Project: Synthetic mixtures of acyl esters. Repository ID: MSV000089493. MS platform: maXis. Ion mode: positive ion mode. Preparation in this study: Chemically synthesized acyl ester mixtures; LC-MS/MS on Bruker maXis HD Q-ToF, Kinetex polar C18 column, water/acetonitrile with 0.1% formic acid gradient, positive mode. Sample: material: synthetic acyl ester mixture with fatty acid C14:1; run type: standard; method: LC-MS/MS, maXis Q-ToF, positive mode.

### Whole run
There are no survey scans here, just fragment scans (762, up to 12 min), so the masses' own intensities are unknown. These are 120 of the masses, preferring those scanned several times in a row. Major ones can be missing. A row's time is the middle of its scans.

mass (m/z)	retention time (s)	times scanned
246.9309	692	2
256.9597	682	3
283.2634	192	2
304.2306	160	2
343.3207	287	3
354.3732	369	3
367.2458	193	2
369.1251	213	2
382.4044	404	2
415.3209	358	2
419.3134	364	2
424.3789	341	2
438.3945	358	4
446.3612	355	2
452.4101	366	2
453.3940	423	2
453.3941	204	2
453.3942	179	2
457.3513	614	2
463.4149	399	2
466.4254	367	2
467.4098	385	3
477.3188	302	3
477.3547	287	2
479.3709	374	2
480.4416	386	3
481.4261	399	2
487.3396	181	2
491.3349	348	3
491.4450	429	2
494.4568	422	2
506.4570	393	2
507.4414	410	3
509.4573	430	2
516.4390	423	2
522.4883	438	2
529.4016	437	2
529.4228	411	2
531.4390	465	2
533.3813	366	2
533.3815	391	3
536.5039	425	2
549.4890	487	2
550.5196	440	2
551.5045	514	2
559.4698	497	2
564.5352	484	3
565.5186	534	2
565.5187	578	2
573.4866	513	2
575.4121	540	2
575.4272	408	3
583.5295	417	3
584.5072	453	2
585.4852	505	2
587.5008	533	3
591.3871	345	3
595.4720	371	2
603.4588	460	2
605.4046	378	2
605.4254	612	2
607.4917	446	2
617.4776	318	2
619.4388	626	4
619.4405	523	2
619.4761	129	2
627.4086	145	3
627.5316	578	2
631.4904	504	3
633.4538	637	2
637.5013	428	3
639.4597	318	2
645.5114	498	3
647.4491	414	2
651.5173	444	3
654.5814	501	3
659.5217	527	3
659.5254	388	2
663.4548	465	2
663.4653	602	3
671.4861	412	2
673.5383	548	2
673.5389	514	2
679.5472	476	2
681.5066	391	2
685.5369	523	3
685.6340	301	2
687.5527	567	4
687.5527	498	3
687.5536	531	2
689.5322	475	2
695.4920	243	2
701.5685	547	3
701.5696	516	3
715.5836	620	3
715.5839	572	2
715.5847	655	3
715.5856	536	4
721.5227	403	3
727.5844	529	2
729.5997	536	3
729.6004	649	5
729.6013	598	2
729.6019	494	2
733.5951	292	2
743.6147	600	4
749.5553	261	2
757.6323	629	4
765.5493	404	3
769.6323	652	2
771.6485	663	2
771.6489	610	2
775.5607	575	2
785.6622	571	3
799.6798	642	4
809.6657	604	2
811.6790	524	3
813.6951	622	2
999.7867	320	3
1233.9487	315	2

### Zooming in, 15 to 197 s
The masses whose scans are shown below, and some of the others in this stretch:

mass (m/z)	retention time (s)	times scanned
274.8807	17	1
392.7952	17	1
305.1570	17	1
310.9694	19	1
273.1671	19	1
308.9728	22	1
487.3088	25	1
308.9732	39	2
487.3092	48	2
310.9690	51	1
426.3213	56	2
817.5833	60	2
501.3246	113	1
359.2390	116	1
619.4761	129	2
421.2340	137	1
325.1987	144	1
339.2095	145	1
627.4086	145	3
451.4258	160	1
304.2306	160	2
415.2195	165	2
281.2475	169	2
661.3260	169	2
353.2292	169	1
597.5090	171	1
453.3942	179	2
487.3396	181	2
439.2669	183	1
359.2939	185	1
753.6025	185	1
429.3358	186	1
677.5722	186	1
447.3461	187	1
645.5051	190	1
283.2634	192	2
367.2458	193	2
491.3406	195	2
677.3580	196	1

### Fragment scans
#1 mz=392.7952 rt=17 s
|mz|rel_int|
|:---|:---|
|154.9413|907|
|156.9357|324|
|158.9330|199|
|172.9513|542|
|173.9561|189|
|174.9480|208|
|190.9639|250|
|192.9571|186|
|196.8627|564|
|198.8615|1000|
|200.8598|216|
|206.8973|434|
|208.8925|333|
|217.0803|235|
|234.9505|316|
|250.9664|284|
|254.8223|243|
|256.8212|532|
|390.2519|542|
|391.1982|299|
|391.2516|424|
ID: Reads as inorganic or metal-containing ion. (p = 0.65)

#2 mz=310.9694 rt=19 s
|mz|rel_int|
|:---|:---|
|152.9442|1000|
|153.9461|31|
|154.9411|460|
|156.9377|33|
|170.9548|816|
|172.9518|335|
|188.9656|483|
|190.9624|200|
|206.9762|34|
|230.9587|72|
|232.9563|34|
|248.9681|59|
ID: Reads as inorganic or metal-containing ion. (p = 0.80)

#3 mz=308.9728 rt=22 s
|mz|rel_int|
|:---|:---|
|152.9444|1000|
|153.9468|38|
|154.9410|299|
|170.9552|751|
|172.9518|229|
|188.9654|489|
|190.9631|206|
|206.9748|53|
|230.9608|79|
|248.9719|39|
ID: Reads as inorganic or metal-containing ion. (p = 0.80)

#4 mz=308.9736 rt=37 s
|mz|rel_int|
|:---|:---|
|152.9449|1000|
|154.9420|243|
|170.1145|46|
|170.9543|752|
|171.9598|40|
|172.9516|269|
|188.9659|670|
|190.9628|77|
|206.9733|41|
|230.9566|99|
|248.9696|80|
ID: Reads as inorganic or metal-containing ion. (p = 0.80)

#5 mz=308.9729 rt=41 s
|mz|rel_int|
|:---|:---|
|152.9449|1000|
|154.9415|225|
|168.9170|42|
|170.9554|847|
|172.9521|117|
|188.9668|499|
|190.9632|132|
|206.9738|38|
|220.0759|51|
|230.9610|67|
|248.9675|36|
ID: Reads as inorganic or metal-containing ion. (p = 0.80)

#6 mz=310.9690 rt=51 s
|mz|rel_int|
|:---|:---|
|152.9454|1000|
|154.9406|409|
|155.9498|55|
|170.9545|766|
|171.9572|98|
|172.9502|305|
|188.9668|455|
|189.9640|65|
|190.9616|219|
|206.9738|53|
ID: Reads as inorganic or metal-containing ion. (p = 0.80)

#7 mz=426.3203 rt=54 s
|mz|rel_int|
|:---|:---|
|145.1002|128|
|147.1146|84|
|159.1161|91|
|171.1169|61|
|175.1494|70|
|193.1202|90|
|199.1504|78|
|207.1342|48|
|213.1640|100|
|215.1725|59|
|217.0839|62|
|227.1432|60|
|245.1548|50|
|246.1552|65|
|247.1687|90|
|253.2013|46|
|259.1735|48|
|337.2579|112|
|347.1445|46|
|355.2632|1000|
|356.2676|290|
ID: [M+NH4]+ of C24H40O5; a weak lead is cholic acid, CC(CCC(=O)O)C1CCC2C3C(O)CC4CC(O)CCC4(C)C3CC(O)C12C or something close to it. (p = 0.57). Class: Steroids and steroid derivatives.
Structure candidates for C24H40O5 [M+NH4]+, most likely first: cholic acid, CC(CCC(=O)O)C1CCC2C3C(O)CC4CC(O)CCC4(C)C3CC(O)C12C (16%); Muricholic acid, CC(CCC(=O)O)C1CCC2C3C(O)C(O)C4CC(O)CCC4(C)C3CCC12C (7%); other (77%)
Peak assignments: m/z 145.1002 C11H13+; m/z 159.1161 C12H15+; m/z 171.1169 C13H15+; m/z 213.1640 C16H21+; m/z 227.1432 C16H19O+; m/z 355.2632 C24H35O2+

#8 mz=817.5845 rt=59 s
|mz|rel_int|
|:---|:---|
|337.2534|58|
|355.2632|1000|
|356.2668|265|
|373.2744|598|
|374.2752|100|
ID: Elutes with scan 7, and together they fit one molecule, C24H40O5, as [M+NH4]+ there and [2M+H]+ here. That would make the ion C48H81O10+.
Peak assignments: m/z 355.2632 C24H35O2+

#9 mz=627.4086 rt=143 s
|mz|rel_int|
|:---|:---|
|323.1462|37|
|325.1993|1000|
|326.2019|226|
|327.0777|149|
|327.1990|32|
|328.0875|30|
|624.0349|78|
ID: Tentative composition C32H60NaO10+. (p = 0.87).
Peak assignments: m/z 325.1993 C18H29O5+

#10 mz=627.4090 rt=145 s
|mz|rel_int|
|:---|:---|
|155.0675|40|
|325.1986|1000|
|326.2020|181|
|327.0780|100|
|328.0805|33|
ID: Tentative composition C32H60NaO10+. (p = 0.87).
Peak assignments: m/z 325.1986 C16H30NaO5+

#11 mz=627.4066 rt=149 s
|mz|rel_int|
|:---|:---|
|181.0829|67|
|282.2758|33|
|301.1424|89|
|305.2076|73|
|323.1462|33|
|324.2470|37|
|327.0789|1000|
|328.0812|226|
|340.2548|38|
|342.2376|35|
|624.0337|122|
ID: Tentative composition C32H60NaO10+. A better scan would help confirm this.

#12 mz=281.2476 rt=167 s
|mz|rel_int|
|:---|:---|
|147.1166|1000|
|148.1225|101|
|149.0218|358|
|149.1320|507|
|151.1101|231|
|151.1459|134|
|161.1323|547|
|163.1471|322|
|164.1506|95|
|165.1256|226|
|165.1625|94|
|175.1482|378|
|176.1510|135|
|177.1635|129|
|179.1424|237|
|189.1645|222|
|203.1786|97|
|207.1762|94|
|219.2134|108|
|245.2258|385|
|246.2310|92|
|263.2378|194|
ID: Tentative composition C18H33O2+. A better scan would help confirm this.

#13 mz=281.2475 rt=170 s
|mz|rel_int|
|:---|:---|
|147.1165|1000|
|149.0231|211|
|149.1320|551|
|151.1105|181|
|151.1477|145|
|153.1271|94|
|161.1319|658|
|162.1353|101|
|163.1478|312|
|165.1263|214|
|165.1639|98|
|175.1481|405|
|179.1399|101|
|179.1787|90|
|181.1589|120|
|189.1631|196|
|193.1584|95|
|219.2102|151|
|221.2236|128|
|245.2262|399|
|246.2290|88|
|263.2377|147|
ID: Ion C18H33O2+, likely [M+H]+ of C18H32O2; structure open. (p = 0.91).
Peak assignments: m/z 147.1165 C11H15+; m/z 149.1320 C11H17+ (C7H16O2 lost); m/z 151.1105 C10H15O+ (C8H18O lost); m/z 151.1477 C11H19+ (C7H14O2 lost); m/z 153.1271 C10H17O+ (C8H16O lost); m/z 163.1478 C12H19+ (C6H14O2 lost); m/z 165.1263 C11H17O+ (C7H16O lost); m/z 165.1639 C12H21+ (C6H12O2 lost); m/z 179.1787 C13H23+ (C5H10O2 lost); m/z 181.1589 C12H21O+ (C6H12O lost); m/z 193.1584 C13H21O+ (C5H12O lost); m/z 219.2102 C16H27+ (C2H6O2 lost); m/z 245.2262 C18H29+ (2 H2O lost)

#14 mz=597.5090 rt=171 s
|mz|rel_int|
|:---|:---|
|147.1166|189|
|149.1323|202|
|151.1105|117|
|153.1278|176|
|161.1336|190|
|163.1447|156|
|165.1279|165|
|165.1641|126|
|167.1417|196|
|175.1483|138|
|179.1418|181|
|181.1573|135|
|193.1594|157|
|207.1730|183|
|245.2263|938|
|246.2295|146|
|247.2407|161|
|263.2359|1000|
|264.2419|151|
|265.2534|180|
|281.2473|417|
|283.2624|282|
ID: Composition C36H69O6+; not identified further. (p = 0.99). Class: Fatty Acyls.
Peak assignments: m/z 147.1166 C11H15+; m/z 149.1323 C11H17+; m/z 151.1105 C10H15O+; m/z 153.1278 C10H17O+; m/z 165.1279 C11H17O+; m/z 165.1641 C12H21+; m/z 167.1417 C11H19O+; m/z 175.1483 C13H19+; m/z 179.1418 C12H19O+; m/z 181.1573 C12H21O+; m/z 207.1730 C14H23O+; m/z 245.2263 C18H29+; m/z 247.2407 C18H31+; m/z 263.2359 C18H31O+; m/z 281.2473 C18H33O2+; m/z 283.2624 C18H35O2+

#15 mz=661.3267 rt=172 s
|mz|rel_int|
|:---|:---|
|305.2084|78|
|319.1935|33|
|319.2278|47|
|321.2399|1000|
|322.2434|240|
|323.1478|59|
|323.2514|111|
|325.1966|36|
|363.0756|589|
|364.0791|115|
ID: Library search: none. Ranked ion formulas (unconfirmed): C33H49N4O8S+, score 0.09.

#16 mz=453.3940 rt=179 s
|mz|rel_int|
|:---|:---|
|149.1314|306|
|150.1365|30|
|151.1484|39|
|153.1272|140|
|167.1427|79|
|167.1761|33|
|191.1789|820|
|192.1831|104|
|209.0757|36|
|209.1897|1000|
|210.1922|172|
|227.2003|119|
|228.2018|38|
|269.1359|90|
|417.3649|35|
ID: Composition C28H53O4+; not identified further. (p = 0.99). Class: Fatty Acyls.
Peak assignments: m/z 149.1314 C11H17+; m/z 153.1272 C10H17O+; m/z 167.1427 C11H19O+; m/z 191.1789 C14H23+; m/z 209.1897 C14H25O+; m/z 227.2003 C14H27O2+

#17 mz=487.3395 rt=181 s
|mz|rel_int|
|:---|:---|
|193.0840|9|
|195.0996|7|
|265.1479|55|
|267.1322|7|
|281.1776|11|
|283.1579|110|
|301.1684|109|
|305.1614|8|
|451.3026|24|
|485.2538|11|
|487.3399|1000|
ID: Tentative composition C28H48NaO5+. Another ion of the same compound would help confirm this.

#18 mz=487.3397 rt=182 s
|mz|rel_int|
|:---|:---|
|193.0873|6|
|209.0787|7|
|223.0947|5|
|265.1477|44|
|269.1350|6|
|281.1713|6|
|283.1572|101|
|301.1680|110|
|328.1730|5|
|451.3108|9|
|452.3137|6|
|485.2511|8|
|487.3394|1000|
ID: Tentative composition C28H48NaO5+. Another ion of the same compound would help confirm this.

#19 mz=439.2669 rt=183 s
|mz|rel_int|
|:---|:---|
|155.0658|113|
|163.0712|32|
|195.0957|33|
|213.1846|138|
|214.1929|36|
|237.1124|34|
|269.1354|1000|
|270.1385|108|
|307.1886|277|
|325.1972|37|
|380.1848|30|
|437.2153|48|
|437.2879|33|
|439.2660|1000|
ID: Ion C22H40NaO7+, likely [M+Na]+ of C22H40O7; structure open. (p = 0.94).
Peak assignments: m/z 213.1846 C13H25O2+; m/z 269.1354 C12H22NaO5+ (C10H18O2 lost); m/z 439.2660 precursor

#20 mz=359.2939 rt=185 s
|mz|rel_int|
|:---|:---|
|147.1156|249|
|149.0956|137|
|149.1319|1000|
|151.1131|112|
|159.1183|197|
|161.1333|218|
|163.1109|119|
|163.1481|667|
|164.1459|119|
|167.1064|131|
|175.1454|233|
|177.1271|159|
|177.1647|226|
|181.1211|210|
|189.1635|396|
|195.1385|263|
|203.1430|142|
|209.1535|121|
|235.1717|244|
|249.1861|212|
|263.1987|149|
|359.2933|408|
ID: [M+H-H2O]+ of C24H40O3; a weak lead is Lithocholic acid, CC(CCC(=O)O)C1CCC2C3CCC4CC(O)CCC4(C)C3CCC12C or something close to it. (p = 0.66). Class: Steroids and steroid derivatives.
Peak assignments: m/z 147.1156 C11H15+; m/z 149.0956 C10H13O+; m/z 149.1319 C11H17+; m/z 163.1109 C11H15O+ (C13H24O lost); m/z 163.1481 C12H19+ (C12H20O2 lost); m/z 167.1064 C10H15O2+ (C14H24 lost); m/z 177.1271 C12H17O+ (C12H22O lost); m/z 181.1211 C11H17O2+ (C13H22 lost); m/z 189.1635 C14H21+ (C10H18O2 lost); m/z 195.1385 C12H19O2+ (C12H20 lost); m/z 203.1430 C14H19O+ (C10H20O lost); m/z 209.1535 C13H21O2+ (C11H18 lost); m/z 359.2933 precursor

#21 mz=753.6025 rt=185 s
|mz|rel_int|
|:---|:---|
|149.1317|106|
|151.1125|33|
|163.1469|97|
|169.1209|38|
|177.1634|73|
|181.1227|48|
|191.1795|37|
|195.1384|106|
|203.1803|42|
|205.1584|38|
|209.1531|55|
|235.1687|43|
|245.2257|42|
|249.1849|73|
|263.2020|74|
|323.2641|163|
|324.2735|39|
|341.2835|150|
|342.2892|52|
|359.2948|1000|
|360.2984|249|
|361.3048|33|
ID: Elutes with scan 20, and the two masses fit one molecule, C24H40O3, as [M+H-H2O]+ there and [2M+H]+ here. So this ion is probably C48H81O6+.
Peak assignments: m/z 149.1317 C11H17+; m/z 163.1469 C12H19+; m/z 177.1634 C13H21+; m/z 181.1227 C11H17O2+; m/z 195.1384 C12H19O2+; m/z 209.1531 C13H21O2+; m/z 235.1687 C15H23O2+; m/z 245.2257 C18H29+; m/z 249.1849 C16H25O2+; m/z 341.2835 C24H37O+; m/z 359.2948 C24H39O2+

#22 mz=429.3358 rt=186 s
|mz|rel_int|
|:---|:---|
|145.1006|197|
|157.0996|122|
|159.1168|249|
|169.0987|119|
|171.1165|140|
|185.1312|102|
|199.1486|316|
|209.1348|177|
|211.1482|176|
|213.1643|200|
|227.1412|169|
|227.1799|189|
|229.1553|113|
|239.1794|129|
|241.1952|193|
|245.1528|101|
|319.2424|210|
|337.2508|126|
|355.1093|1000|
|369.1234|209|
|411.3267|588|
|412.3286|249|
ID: Tentative composition C28H45O3+.

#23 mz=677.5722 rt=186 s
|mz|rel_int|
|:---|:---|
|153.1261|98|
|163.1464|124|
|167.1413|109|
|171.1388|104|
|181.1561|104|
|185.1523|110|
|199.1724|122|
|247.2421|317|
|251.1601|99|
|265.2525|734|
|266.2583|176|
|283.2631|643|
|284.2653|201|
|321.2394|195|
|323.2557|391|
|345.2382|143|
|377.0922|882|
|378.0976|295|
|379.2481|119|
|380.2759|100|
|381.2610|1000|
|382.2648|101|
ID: Composition C42H77O6+; not identified further.

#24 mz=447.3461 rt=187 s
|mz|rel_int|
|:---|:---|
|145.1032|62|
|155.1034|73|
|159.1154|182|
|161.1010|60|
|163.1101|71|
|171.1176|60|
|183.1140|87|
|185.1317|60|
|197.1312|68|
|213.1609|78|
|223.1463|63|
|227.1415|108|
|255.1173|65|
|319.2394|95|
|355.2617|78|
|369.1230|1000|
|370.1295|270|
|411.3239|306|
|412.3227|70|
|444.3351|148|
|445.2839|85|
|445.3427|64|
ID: Tentative composition C28H47O4+. A better scan would help confirm this. Much of the strong signal is not assigned to this ion.

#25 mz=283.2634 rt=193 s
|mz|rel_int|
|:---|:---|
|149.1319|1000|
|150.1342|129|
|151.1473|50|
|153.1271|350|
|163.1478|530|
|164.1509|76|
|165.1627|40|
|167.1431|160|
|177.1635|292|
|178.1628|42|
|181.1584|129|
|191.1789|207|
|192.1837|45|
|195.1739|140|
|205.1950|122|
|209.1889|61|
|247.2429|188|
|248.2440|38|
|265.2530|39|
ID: Ion C18H35O2+, likely [M+H]+ of C18H34O2; structure open. (p = 0.99). Class: Fatty Acyls.
Peak assignments: m/z 149.1319 C11H17+; m/z 151.1473 C11H19+ (C7H16O2 lost); m/z 153.1271 C10H17O+ (C8H18O lost); m/z 165.1627 C12H21+ (C6H14O2 lost); m/z 167.1431 C11H19O+ (C7H16O lost); m/z 181.1584 C12H21O+ (C6H14O lost); m/z 195.1739 C13H23O+ (C5H12O lost); m/z 205.1950 C15H25+; m/z 209.1889 C14H25O+ (C4H10O lost)

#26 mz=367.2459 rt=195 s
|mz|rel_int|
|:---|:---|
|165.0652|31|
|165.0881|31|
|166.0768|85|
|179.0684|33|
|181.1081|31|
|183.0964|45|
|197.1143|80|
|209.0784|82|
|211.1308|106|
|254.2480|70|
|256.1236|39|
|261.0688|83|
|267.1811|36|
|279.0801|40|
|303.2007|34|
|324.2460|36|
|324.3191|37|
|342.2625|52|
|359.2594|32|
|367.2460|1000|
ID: Tentative composition C19H36NaO5+.

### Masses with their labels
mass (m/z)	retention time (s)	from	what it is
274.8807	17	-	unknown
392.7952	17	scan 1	probably an inorganic or metal-containing ion
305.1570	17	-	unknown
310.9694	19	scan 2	probably an inorganic or metal-containing ion
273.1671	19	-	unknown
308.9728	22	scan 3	probably an inorganic or metal-containing ion
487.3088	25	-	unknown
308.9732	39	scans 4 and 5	probably an inorganic or metal-containing ion
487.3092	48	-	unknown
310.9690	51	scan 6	probably an inorganic or metal-containing ion
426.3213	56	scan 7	tentatively cholic acid or an isomer, C24H40O5 [M+NH4]+
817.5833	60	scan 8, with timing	probably [2M+H]+ of the molecule that gives 426.3213 (tentatively cholic acid or an isomer)
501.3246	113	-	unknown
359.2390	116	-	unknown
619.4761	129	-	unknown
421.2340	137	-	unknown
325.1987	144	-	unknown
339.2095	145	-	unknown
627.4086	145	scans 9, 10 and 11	tentatively C32H60NaO10+
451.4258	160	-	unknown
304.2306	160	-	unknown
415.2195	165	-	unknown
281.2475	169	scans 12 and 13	probably C18H32O2 [M+H]+
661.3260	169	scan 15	unknown
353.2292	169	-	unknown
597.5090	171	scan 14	C36H69O6+
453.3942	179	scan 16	C28H53O4+
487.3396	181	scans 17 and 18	tentatively C28H48NaO5+
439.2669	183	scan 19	probably C22H40O7 [M+Na]+
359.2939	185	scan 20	tentatively Lithocholic acid or an isomer, C24H40O3 [M+H-H2O]+
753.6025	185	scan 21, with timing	probably [2M+H]+ of the molecule that gives 359.2939 (tentatively Lithocholic acid or an isomer)
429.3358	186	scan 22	tentatively C28H45O3+
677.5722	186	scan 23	probably C42H77O6+
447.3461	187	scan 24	tentatively C28H47O4+ (the spectrum may be mixed)
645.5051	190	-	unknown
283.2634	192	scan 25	probably C18H34O2 [M+H]+
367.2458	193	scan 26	tentatively C19H36NaO5+
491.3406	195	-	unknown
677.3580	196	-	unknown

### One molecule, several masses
- At 56 s, 2 masses probably come from one molecule, tentatively cholic acid or an isomer (C24H40O5): 426.3213 [M+NH4]+ and 817.5833 [2M+H]+.
- At 185 s, 2 masses probably come from one molecule, tentatively Lithocholic acid or an isomer (C24H40O3): 359.2939 [M+H-H2O]+ and 753.6025 [2M+H]+.